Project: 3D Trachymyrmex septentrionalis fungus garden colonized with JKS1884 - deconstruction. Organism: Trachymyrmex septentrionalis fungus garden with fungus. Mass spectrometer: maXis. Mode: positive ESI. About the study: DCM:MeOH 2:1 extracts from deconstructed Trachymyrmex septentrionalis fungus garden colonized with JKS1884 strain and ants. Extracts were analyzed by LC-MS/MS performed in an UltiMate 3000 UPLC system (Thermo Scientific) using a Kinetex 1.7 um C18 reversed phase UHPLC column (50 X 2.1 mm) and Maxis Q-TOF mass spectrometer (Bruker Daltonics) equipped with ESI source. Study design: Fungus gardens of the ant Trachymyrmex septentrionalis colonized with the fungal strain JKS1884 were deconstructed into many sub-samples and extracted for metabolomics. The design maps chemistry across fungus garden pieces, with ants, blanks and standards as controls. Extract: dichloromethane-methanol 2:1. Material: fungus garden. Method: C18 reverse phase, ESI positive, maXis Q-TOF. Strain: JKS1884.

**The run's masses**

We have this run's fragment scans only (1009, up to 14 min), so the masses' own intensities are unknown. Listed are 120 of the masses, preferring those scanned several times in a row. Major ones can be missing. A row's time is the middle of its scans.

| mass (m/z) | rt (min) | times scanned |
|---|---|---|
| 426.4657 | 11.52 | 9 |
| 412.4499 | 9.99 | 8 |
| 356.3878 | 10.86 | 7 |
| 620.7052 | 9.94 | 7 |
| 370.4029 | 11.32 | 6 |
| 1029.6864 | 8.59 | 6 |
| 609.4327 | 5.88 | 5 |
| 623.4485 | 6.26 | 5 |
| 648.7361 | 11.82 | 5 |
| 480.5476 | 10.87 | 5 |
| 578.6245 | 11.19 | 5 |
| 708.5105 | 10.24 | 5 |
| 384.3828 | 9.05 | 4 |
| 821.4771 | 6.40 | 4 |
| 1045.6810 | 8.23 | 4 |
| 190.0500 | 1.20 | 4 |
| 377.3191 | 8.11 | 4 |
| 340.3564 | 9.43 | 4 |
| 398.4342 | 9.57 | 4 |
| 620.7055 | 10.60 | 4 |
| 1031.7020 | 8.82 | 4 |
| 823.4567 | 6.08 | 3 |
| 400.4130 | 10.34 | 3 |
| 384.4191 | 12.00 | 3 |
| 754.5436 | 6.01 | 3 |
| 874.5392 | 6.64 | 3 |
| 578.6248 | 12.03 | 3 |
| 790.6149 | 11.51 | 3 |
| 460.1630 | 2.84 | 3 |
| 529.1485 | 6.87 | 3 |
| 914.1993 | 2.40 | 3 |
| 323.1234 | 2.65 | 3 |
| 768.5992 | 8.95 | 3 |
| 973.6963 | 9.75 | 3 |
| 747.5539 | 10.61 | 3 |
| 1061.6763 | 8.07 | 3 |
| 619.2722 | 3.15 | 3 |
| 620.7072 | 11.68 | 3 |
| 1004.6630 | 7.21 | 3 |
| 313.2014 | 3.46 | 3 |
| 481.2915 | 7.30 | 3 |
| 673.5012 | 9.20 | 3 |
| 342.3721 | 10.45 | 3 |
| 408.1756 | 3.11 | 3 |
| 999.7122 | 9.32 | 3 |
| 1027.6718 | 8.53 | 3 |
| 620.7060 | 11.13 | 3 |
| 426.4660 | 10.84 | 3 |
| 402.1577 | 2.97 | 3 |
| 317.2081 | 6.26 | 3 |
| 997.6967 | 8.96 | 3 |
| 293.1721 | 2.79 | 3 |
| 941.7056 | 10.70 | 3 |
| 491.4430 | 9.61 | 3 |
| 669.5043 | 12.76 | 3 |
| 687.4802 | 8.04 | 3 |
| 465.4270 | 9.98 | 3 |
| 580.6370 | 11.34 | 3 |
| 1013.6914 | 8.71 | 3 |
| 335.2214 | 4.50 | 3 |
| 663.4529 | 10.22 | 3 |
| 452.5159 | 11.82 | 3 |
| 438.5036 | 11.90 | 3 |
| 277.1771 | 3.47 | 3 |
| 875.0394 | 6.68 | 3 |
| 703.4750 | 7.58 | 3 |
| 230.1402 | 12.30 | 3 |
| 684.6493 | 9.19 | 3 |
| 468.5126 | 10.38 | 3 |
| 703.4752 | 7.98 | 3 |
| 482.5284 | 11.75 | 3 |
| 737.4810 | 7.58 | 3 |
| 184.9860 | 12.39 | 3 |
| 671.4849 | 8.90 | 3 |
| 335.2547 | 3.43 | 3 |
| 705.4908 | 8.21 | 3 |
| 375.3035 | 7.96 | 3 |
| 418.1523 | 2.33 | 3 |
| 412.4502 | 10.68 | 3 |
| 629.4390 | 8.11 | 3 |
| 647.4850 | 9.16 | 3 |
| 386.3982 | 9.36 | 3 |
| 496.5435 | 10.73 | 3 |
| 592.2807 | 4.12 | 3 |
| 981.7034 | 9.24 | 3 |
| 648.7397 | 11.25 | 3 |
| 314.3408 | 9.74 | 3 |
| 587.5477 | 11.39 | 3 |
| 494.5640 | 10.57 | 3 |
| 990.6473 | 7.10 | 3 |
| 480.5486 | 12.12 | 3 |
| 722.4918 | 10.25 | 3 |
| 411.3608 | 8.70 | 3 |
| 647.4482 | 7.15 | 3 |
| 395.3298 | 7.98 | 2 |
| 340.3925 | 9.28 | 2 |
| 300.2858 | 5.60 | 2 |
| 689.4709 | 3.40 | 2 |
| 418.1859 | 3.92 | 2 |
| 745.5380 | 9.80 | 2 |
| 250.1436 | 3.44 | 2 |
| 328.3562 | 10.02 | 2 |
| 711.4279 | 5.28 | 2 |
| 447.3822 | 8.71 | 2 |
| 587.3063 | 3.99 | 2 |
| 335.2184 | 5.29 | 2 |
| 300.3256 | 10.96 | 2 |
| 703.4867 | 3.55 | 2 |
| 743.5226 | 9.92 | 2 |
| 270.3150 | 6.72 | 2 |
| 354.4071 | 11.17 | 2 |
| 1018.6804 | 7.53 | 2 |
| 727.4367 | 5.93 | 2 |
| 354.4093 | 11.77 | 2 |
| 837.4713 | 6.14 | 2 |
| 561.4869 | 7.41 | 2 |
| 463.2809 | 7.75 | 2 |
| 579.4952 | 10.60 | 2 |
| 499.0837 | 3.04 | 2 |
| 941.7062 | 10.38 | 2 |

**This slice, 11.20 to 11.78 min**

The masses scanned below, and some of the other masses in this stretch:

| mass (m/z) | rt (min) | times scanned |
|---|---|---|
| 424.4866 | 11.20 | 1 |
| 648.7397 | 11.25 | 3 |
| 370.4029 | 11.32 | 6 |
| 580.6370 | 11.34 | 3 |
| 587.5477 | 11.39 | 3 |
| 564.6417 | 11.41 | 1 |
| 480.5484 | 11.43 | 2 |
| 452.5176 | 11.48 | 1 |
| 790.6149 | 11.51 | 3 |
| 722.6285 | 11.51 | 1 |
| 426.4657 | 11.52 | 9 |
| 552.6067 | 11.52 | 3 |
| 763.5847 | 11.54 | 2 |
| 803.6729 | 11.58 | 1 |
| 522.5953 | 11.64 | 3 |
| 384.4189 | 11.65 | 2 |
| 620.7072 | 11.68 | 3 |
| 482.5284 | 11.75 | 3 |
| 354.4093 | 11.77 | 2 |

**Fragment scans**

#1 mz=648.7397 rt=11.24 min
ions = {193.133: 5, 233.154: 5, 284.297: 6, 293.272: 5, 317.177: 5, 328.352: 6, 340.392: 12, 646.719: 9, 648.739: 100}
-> Best ion formula, uncertain: C45H94N+. A better scan would help confirm this.

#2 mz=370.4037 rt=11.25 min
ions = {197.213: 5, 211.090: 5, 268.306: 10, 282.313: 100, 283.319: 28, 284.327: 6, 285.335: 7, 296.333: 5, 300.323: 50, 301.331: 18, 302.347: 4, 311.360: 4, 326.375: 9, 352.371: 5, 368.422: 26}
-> Best ion formula, uncertain: C24H52NO+. A better scan would help confirm this.

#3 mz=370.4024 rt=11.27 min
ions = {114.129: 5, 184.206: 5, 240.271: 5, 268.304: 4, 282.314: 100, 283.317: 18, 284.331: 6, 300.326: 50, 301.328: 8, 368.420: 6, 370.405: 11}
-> Best ion formula, uncertain: C24H52NO+. A better scan would help confirm this.

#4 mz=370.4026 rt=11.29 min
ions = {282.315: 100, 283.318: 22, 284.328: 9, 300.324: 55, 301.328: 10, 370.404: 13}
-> Best ion formula, uncertain: C24H52NO+. A better scan would help confirm this. (p = 0.74)

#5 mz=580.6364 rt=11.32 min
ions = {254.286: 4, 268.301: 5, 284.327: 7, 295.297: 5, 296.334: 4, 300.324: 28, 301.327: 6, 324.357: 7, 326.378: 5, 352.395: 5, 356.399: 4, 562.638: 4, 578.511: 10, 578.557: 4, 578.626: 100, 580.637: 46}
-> Best ion formula, uncertain: C39H82NO+. A better scan would help confirm this.

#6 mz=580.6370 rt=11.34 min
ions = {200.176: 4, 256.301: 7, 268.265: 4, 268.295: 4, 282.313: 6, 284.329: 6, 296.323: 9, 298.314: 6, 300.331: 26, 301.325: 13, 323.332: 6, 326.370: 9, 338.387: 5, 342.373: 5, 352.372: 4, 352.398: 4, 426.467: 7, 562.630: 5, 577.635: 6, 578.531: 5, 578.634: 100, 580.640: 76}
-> Best ion formula, uncertain: C39H82NO+. A better scan would help confirm this. Much of the strong signal is not assigned to this ion.

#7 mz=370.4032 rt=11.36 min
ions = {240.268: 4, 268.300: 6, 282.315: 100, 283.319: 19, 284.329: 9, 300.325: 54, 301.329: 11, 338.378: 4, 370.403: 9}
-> Ion formula C24H52NO+; adduct and structure open. (p = 0.99) Class: Organonitrogen compounds.

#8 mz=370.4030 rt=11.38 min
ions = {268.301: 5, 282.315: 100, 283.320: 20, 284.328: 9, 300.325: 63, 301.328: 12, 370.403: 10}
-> Ion formula C24H52NO+; adduct and structure open. (p = 0.99) Class: Organonitrogen compounds.

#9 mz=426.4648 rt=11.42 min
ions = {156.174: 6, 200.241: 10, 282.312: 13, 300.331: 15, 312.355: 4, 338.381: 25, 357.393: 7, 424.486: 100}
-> Ion formula C28H60NO+; adduct and structure open. A better scan would help confirm this. Much of the strong signal is not assigned to this ion.

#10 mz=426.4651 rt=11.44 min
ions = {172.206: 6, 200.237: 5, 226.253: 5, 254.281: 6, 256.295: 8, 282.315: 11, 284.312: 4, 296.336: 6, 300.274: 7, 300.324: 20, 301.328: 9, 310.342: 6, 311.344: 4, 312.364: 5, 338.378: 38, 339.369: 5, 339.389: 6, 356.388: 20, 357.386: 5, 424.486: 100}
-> Best ion formula, uncertain: C28H60NO+. A better scan would help confirm this.

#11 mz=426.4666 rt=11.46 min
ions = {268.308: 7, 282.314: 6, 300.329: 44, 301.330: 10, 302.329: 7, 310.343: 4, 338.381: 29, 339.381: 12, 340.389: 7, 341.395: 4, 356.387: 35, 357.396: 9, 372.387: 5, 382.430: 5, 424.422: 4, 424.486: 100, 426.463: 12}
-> Best ion formula, uncertain: C28H60NO+. A better scan would help confirm this.

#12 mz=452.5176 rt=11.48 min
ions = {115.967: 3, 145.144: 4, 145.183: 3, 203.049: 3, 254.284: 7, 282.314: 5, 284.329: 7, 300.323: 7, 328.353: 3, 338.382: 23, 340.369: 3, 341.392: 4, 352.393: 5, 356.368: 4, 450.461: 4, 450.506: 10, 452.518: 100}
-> Best ion formula, uncertain: C31H66N+. A better scan would help confirm this.

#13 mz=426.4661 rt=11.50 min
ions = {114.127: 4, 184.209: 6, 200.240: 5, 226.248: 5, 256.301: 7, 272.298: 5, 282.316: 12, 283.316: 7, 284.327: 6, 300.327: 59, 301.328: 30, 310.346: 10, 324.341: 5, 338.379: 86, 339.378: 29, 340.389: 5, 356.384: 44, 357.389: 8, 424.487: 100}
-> Best ion formula, uncertain: C28H60NO+. A better scan would help confirm this.

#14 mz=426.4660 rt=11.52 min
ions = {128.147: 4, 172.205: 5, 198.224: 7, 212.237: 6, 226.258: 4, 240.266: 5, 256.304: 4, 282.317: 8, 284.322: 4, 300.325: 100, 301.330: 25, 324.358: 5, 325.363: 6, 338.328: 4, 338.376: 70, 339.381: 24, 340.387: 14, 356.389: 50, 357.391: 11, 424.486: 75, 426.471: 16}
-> Best ion formula, uncertain: C28H60NO+. A better scan would help confirm this.

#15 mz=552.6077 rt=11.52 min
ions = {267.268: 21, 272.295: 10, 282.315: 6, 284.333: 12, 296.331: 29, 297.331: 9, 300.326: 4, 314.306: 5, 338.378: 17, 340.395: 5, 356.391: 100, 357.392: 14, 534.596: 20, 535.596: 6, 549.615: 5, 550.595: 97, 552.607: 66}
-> Best ion formula, uncertain: C37H78NO+. (p = 0.57)

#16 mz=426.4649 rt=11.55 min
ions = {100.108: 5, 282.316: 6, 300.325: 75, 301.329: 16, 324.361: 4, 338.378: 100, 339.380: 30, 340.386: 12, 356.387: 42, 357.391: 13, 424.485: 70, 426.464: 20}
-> Best ion formula, uncertain: C28H60NO+. A better scan would help confirm this.

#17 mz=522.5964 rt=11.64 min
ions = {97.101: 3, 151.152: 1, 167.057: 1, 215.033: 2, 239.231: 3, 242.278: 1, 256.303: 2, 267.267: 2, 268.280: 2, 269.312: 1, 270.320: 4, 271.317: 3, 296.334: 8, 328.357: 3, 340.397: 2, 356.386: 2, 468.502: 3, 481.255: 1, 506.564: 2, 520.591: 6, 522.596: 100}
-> Ion formula C36H76N+; adduct and structure open. A better scan would help confirm this.

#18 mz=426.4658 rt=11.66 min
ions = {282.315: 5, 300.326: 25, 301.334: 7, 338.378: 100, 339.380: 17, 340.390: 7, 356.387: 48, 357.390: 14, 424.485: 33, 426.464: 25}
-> Ion formula C28H60NO+; adduct and structure open. (p = 0.96) Class: Organonitrogen compounds. A better scan would help confirm this.

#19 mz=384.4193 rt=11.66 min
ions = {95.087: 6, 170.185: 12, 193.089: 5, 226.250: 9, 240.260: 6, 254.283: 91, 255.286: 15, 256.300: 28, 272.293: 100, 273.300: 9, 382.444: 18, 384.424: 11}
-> Ion formula C25H54NO+; adduct and structure open. A better scan would help confirm this.

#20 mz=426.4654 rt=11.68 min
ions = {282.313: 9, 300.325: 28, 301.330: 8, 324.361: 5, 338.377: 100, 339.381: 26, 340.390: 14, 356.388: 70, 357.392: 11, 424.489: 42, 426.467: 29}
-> Ion formula C28H60NO+; adduct and structure open. (p = 0.93) Class: Organonitrogen compounds. A better scan would help confirm this.

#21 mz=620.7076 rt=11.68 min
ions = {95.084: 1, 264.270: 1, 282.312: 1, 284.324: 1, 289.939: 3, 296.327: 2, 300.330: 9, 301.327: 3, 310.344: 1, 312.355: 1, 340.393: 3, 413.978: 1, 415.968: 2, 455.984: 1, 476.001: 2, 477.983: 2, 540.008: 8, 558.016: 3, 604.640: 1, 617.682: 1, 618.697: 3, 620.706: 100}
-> Reads as inorganic or metal-containing ion. A better scan would help confirm this. (p = 0.60)

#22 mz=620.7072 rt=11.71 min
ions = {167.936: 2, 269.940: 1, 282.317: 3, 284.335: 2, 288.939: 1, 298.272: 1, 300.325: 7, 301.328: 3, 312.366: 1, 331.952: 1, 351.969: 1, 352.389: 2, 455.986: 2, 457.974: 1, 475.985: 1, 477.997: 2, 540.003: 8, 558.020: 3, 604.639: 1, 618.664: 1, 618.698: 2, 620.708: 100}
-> Reads as inorganic or metal-containing ion. A better scan would help confirm this. (p = 0.63)

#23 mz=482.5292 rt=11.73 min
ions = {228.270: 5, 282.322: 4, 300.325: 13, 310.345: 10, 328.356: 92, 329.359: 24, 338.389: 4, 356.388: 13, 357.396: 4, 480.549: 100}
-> Ion formula C32H68NO+; adduct and structure open. A better scan would help confirm this.

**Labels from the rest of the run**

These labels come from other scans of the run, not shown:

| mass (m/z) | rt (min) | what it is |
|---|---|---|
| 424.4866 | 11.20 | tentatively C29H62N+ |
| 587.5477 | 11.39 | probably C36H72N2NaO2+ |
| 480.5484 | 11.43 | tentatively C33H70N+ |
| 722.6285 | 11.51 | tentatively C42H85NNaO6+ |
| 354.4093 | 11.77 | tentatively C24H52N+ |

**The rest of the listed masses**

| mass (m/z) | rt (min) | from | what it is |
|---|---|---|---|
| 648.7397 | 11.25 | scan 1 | tentatively C45H94N+ |
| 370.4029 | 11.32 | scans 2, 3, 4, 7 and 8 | tentatively C24H52NO+ |
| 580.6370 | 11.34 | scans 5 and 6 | tentatively C39H82NO+ |
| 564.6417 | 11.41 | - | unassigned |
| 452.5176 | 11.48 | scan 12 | tentatively C31H66N+ |
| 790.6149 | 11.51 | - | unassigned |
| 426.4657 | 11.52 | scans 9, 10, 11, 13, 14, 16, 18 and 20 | probably C28H60NO+ (the spectrum may be mixed) |
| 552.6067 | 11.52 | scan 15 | tentatively C37H78NO+ |
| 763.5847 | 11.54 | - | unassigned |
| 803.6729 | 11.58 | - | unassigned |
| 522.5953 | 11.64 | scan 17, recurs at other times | probably C36H76N+ (perhaps background, or a peak's tail) |
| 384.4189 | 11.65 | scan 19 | probably C25H54NO+ |
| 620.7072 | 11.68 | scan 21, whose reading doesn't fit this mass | unassigned |
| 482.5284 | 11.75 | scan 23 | probably C32H68NO+ |